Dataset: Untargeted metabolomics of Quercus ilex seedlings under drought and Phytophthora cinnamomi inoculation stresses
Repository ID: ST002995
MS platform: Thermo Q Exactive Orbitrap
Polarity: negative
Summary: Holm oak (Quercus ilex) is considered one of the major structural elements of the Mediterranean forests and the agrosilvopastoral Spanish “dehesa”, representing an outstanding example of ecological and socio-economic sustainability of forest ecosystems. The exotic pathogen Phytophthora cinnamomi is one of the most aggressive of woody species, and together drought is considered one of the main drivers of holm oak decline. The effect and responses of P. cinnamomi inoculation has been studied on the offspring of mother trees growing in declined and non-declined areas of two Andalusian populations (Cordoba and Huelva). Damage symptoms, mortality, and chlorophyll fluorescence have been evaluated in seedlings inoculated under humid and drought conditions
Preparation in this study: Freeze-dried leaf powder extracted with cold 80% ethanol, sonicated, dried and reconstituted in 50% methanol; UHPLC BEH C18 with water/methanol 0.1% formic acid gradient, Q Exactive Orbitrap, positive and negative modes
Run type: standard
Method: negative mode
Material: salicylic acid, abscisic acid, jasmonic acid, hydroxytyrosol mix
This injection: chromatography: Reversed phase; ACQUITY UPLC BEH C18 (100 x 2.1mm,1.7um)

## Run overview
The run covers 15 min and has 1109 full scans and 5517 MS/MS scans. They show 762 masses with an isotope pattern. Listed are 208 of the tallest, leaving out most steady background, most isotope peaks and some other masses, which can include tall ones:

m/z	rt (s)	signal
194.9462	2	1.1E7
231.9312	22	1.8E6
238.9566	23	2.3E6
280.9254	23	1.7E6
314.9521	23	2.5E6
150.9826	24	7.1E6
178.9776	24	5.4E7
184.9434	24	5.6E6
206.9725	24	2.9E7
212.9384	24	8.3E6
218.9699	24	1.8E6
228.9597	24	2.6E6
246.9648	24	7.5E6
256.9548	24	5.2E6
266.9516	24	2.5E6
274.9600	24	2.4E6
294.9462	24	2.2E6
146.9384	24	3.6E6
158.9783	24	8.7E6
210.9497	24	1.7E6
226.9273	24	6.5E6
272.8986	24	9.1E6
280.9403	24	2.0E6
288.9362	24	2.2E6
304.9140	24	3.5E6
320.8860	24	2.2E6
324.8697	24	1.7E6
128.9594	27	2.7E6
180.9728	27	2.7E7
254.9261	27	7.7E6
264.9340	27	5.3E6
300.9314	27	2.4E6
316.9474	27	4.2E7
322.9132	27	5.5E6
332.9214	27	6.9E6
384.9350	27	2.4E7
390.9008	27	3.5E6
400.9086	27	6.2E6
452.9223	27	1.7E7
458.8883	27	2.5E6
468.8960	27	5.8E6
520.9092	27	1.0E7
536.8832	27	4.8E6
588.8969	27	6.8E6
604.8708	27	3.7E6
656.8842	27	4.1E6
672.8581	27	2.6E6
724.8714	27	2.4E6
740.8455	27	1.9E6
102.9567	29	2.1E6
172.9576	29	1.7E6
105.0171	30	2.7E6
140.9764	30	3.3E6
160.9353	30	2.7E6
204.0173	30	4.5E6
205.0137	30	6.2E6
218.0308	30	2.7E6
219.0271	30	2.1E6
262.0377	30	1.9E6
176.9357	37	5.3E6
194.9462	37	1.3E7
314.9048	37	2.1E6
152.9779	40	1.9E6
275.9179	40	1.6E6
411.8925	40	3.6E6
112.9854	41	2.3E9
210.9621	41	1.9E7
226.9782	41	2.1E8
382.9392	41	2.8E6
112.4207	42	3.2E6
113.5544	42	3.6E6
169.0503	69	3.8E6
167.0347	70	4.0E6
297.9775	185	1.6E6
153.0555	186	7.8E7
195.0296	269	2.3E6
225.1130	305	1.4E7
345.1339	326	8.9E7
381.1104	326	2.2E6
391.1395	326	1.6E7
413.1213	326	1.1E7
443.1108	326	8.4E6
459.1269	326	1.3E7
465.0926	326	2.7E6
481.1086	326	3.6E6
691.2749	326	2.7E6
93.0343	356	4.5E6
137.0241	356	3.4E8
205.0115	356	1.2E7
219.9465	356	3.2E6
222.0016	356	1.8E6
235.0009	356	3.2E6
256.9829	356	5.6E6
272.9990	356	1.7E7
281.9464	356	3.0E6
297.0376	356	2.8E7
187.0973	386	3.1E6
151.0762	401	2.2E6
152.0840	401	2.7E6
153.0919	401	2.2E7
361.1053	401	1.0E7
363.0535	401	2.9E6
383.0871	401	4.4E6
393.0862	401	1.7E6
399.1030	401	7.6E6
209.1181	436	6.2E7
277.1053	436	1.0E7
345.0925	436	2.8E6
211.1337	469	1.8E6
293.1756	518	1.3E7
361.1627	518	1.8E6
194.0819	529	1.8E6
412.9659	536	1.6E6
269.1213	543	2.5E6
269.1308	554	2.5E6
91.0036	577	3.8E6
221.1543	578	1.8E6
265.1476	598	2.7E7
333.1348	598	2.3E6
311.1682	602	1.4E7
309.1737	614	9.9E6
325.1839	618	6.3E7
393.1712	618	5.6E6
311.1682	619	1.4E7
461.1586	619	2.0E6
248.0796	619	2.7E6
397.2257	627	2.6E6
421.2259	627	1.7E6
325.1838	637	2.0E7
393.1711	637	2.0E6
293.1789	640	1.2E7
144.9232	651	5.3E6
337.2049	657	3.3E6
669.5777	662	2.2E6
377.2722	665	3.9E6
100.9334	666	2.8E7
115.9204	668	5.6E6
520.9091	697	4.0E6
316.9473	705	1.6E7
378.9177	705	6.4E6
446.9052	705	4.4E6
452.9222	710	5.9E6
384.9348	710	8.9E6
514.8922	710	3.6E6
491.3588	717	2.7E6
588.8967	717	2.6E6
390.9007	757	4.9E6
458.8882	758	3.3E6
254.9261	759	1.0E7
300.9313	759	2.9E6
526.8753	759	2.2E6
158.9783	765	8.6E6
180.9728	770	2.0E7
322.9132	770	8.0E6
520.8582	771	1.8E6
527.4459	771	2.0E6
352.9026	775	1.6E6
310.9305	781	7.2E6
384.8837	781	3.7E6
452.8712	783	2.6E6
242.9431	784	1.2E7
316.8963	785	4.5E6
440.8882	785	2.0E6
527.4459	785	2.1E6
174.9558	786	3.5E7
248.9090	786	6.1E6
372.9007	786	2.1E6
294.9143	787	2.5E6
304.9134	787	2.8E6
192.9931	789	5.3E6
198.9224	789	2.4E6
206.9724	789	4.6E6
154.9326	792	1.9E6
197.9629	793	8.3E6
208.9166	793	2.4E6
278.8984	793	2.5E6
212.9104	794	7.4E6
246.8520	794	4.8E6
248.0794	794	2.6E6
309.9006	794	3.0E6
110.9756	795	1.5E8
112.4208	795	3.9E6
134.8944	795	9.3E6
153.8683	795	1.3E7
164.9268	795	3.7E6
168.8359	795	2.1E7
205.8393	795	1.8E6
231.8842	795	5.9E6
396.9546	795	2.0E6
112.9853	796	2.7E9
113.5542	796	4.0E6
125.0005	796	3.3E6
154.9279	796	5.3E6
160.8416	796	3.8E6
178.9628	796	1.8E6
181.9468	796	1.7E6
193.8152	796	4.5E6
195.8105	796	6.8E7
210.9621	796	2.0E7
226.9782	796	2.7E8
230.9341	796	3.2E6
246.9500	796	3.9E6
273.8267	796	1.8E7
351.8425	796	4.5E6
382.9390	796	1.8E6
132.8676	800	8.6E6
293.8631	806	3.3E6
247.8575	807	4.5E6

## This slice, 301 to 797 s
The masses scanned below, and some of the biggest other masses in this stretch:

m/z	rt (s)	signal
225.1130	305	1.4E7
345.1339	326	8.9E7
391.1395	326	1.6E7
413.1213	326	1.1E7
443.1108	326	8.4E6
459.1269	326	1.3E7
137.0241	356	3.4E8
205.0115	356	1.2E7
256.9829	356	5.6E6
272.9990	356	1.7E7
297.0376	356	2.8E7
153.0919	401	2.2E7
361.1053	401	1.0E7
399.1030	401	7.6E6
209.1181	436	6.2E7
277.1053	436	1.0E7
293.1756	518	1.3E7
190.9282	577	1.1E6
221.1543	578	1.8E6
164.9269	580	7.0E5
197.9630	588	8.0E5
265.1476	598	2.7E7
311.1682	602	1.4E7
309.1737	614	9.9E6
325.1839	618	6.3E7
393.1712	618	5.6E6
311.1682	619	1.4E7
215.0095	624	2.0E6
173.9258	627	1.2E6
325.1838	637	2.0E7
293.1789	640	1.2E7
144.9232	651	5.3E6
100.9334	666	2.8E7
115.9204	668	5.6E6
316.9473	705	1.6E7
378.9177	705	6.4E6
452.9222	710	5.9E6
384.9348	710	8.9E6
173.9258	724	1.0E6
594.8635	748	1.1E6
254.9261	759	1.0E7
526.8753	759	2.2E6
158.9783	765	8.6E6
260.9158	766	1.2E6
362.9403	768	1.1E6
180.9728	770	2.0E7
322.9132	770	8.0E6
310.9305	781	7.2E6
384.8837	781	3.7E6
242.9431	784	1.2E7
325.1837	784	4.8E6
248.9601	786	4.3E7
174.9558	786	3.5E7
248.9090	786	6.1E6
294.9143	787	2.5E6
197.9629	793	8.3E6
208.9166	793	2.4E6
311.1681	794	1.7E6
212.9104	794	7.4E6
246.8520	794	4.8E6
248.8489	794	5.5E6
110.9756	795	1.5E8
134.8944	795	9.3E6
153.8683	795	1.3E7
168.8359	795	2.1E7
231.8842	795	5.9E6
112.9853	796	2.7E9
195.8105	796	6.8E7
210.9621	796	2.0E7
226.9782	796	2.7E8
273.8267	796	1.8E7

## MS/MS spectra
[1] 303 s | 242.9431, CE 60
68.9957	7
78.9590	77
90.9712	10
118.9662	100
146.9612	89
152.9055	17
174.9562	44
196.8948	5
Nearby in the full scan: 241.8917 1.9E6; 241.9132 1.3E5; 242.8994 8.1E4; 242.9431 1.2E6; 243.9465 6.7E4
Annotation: Reads as inorganic or metal-containing ion. Estimated probability 0.80.

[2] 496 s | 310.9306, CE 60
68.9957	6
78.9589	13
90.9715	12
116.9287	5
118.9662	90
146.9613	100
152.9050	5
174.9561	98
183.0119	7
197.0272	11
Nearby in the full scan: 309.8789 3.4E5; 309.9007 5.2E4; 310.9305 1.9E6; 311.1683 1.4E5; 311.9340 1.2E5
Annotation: Reads as inorganic or metal-containing ion. Estimated probability 0.80.

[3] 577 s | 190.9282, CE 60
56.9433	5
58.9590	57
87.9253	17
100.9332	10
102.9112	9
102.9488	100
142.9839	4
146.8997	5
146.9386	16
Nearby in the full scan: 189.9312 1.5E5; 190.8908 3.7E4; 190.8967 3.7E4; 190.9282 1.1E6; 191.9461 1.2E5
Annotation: Reads as inorganic or metal-containing ion. Estimated probability 0.80.

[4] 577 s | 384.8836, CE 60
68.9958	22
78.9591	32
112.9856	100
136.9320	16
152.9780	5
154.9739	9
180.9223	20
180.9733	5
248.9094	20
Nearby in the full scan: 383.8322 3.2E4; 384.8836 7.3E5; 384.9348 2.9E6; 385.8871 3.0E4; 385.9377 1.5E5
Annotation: Reads as inorganic or metal-containing ion. Estimated probability 0.80. The spectrum may be mixed.

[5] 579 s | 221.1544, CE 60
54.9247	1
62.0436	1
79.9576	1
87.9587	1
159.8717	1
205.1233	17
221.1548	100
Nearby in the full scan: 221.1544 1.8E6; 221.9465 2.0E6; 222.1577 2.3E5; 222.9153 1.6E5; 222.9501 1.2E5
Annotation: C14H21O2-; most likely C14H22O2 as [M-H]-. No structure assigned. Estimated probability 0.98.
Fragment ions: 205.1233 C13H17O2- (CH4 lost); 221.1548 precursor
Chance of each structure for C14H22O2 [M-H]-: 0.49 2,5-Di-tert-butylhydroquinone, CC(C)(C)c1cc(O)c(C(C)(C)C)cc1O; 0.18 2,6-Di-tert-butylhydroquinone, CC(C)(C)c1cc(O)cc(C(C)(C)C)c1O; 0.33 not listed

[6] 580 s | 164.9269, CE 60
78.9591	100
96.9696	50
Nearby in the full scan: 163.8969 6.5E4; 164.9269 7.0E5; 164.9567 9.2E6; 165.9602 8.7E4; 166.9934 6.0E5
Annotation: Reads as inorganic or metal-containing ion. Estimated probability 0.80. The spectrum may be mixed.

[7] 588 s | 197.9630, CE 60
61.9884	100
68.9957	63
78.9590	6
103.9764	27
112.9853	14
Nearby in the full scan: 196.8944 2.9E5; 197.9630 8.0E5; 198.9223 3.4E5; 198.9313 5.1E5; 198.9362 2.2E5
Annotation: Reads as salt cluster ion (C2NO5F3Na-). Estimated probability 0.97.

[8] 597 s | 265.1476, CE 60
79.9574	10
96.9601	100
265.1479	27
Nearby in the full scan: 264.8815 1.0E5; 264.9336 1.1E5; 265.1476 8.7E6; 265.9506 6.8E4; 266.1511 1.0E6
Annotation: Dodecyl sulfate, CCCCCCCCCCCCOS(=O)(=O)O or a close isomer (C12H26O4S, [M-H]-). Estimated probability 0.91. Likely class: Organic sulfuric acids and derivatives.
Fragment ions: 96.9601 HO4S-; 265.1479 precursor

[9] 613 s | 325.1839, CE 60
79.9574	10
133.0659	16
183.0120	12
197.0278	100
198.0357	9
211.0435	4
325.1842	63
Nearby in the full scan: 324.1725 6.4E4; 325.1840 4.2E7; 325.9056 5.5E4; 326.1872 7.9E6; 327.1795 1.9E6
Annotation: The ion is C18H29O3S-. Estimated probability 1.00.
Fragment ions: 133.0659 C9H9O-; 183.0120 C8H7O3S-; 197.0278 C9H9O3S-; 211.0435 C10H11O3S-; 325.1842 precursor

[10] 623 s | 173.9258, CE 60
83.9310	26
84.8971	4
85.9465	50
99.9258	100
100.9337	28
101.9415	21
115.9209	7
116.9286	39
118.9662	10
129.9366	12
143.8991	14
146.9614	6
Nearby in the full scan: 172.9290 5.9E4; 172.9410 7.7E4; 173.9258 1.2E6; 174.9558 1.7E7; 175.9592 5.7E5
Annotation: Reads as inorganic or metal-containing ion. Estimated probability 0.80.

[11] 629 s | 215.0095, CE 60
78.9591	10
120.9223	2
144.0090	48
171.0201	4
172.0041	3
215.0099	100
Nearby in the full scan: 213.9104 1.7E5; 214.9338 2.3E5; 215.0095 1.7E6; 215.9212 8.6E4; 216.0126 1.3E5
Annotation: Tentative composition C10H3N2O4-. The call may need more than this one scan. Estimated probability 0.71.
Chance of each structure for C10H4N2O4 [M-H]-: 0.29 pyrrolo[3,4-f]isoindole-1,3,5,7-tetrone, O=c1[nH]c(=O)c2cc3c(=O)[nH]c(=O)c3cc12; 0.04 pyrrolo[3,4-e]isoindole-1,3,6,8-tetrone, O=c1[nH]c(=O)c2c1ccc1c(=O)[nH]c(=O)c12; 0.67 not listed

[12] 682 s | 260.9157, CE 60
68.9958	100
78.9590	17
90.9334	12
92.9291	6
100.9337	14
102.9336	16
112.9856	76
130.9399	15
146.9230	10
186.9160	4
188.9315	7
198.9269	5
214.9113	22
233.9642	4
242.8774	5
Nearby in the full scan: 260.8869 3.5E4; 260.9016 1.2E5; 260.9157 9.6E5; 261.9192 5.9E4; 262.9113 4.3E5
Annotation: Reads as inorganic or metal-containing ion. Estimated probability 0.65.

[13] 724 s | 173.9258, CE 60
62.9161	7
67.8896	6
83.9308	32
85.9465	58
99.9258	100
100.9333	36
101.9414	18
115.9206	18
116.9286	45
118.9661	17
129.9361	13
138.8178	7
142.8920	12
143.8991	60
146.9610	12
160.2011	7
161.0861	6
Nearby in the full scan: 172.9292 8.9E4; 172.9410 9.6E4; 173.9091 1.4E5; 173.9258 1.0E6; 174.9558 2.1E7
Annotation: Reads as inorganic or metal-containing ion. Estimated probability 0.80.

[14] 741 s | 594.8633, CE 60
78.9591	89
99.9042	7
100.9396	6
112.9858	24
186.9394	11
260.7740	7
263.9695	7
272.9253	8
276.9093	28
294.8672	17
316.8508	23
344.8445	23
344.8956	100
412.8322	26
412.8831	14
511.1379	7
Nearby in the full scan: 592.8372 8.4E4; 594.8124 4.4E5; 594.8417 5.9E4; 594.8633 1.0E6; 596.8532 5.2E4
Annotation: Reads as inorganic or metal-containing ion. Estimated probability 0.65.

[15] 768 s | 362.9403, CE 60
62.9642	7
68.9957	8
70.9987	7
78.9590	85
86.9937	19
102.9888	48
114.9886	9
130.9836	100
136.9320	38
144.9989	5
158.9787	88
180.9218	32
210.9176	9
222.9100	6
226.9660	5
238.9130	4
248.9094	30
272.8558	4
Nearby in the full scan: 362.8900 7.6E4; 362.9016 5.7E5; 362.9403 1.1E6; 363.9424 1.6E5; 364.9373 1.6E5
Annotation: Reads as inorganic or metal-containing ion. Estimated probability 0.80.

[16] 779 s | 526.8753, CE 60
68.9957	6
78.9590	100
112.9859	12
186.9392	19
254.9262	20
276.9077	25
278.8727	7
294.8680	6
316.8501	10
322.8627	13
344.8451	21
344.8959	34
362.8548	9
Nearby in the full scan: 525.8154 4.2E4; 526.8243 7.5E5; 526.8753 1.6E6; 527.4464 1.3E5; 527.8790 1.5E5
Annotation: Reads as inorganic or metal-containing ion. Estimated probability 0.80.

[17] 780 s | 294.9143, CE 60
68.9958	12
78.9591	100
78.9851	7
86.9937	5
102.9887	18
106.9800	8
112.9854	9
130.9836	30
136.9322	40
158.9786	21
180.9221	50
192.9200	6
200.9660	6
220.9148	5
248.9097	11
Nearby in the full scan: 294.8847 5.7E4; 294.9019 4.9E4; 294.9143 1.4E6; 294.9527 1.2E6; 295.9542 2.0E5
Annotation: Reads as inorganic or metal-containing ion. Estimated probability 0.80.

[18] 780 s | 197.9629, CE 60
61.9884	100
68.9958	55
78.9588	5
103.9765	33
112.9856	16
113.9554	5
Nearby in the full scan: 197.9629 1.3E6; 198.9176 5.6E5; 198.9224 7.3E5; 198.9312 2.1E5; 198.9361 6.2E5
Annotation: Reads as salt cluster ion (C2NO5F3Na-). Estimated probability 0.97.

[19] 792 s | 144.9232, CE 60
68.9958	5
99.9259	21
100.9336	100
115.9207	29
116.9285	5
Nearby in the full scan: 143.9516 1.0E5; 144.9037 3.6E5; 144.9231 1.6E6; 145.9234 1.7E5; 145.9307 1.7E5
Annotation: Reads as inorganic or metal-containing ion. Estimated probability 0.80.

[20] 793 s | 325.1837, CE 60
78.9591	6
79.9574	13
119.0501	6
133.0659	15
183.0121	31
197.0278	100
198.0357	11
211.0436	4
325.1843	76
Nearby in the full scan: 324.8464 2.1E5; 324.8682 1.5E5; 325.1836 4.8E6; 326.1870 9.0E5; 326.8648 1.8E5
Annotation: C18H29O3S-; most likely C18H30O3S as [M-H]-. No structure assigned. Estimated probability 0.99.
Fragment ions: 119.0501 C8H7O-; 133.0659 C9H9O-; 183.0121 C8H7O3S-; 197.0278 C9H9O3S-; 198.0357 C9H10O3S-•; 211.0436 C10H11O3S-; 325.1843 precursor
Chance of each structure for C18H30O3S [M-H]-: 0.13 4-dodecan-3-ylbenzenesulfonic acid, CCCCCCCCCC(CC)c1ccc(S(=O)(=O)O)cc1; 0.87 not listed

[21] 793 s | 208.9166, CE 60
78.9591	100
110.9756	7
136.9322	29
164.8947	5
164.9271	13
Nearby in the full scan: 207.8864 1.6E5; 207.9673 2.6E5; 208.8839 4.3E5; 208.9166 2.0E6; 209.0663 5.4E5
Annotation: Reads as inorganic or metal-containing ion. Estimated probability 0.80.

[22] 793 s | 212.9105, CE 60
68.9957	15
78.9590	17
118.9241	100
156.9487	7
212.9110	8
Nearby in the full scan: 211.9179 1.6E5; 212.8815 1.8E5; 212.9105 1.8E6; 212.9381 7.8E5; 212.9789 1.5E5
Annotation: Reads as inorganic or metal-containing ion. Estimated probability 0.80.

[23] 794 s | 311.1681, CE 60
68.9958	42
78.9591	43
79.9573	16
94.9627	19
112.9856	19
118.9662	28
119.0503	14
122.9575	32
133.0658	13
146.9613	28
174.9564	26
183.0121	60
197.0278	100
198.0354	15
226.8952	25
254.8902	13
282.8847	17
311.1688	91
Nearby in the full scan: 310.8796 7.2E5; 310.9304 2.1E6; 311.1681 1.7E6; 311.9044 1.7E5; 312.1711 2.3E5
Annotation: Tentative composition C17H27O3S-. The spectrum may be mixed.

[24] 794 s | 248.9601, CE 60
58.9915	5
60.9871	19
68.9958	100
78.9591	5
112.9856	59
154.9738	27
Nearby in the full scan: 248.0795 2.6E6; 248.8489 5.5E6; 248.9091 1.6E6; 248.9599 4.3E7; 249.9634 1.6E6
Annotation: Reads as inorganic or metal-containing ion. Estimated probability 0.80.

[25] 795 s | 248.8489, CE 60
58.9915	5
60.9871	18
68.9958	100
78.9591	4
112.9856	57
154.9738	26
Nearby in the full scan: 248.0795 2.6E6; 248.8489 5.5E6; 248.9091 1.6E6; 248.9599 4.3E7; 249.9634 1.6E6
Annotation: Reads as inorganic or metal-containing ion. Estimated probability 0.80. The spectrum may be mixed.

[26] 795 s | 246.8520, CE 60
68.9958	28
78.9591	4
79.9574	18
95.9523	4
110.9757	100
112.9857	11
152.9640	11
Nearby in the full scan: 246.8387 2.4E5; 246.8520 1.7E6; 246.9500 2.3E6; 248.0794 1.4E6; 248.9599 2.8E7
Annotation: Reads as inorganic or metal-containing ion. Estimated probability 0.80. The spectrum may be mixed.

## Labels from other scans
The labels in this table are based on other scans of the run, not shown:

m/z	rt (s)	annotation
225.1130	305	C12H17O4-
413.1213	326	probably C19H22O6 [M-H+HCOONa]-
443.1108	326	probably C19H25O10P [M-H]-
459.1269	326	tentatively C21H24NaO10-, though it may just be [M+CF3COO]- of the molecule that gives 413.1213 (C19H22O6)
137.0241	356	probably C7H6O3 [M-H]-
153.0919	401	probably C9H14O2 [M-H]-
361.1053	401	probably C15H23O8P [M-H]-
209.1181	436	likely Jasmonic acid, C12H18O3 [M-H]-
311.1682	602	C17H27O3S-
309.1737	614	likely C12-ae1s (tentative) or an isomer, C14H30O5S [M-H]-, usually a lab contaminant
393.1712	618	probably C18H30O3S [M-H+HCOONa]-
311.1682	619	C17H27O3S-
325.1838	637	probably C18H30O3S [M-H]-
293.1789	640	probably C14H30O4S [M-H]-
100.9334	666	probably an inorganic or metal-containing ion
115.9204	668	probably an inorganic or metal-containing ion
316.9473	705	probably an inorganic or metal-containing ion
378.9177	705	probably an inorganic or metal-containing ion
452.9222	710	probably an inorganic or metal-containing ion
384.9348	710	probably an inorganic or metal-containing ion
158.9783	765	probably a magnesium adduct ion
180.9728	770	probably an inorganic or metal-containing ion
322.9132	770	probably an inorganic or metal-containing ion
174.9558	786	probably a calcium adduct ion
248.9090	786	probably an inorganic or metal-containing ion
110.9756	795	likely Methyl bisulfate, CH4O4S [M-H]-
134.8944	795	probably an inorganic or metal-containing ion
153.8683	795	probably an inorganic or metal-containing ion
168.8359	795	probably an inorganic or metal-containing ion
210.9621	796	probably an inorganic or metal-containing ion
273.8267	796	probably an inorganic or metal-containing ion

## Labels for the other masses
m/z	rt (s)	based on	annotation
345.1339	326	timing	probably [M-H]- of the molecule that gives 413.1213 (C19H22O6)
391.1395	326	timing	probably [M+HCOO]- of the molecule that gives 413.1213 (C19H22O6)
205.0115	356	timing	probably [M-H+HCOONa]- of the molecule that gives 137.0241 (C7H6O3)
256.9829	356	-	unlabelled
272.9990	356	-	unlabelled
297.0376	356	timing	probably [2M+Na-2H]- of the molecule that gives 137.0241 (C7H6O3)
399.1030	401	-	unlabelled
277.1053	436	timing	probably [M-H+HCOONa]- of the molecule that gives 209.1181 (likely Jasmonic acid)
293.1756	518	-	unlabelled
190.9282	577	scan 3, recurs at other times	probably an inorganic or metal-containing ion (perhaps background, or a peak's tail)
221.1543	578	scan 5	probably C14H22O2 [M-H]-
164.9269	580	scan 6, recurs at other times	probably an inorganic or metal-containing ion (perhaps background, or a peak's tail)
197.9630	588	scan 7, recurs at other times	probably a salt cluster ion (perhaps background, or a peak's tail)
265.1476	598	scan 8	Dodecyl sulfate or an isomer, C12H26O4S [M-H]-, usually a lab contaminant
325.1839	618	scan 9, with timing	probably [M-H]- of the molecule that gives 393.1712 (C18H30O3S)
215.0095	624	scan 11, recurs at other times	tentatively C10H3N2O4- (perhaps background, or a peak's tail)
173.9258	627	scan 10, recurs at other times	probably an inorganic or metal-containing ion (perhaps background, or a peak's tail)
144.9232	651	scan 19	probably an inorganic or metal-containing ion
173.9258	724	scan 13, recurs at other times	probably an inorganic or metal-containing ion (perhaps background, or a peak's tail)
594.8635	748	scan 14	probably an inorganic or metal-containing ion
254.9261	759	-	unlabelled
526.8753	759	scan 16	probably an inorganic or metal-containing ion
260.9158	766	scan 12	probably an inorganic or metal-containing ion
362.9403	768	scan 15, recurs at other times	probably an inorganic or metal-containing ion (perhaps background, or a peak's tail)
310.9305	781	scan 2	probably an inorganic or metal-containing ion
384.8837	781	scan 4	probably an inorganic or metal-containing ion
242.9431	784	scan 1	probably an inorganic or metal-containing ion
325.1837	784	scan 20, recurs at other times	probably C18H30O3S [M-H]- (perhaps background, or a peak's tail)
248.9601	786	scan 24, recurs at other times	probably an inorganic or metal-containing ion (perhaps background, or a peak's tail)
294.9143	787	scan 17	probably an inorganic or metal-containing ion
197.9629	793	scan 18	probably a salt cluster ion
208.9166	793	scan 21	probably an inorganic or metal-containing ion
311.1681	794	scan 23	tentatively C17H27O3S- (the spectrum may be mixed)
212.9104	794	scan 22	probably an inorganic or metal-containing ion
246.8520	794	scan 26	probably an inorganic or metal-containing ion
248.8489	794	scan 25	probably an inorganic or metal-containing ion
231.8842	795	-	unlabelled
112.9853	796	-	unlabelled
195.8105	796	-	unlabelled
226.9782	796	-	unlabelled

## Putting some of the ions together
- At 326 s, 3 masses probably come from one molecule, C19H22O6: 413.1213 [M-H+HCOONa]-, 345.1339 [M-H]- and 391.1395 [M+HCOO]-.
- At 356 s, 3 masses probably come from one molecule, C7H6O3: 137.0241 [M-H]-, 205.0115 [M-H+HCOONa]- and 297.0376 [2M+Na-2H]-.
- At 436 s, 2 masses probably come from one molecule, likely Jasmonic acid (C12H18O3): 209.1181 [M-H]- and 277.1053 [M-H+HCOONa]-.
- At 618 s, 2 masses probably come from one molecule, C18H30O3S: 393.1712 [M-H+HCOONa]- and 325.1839 [M-H]-.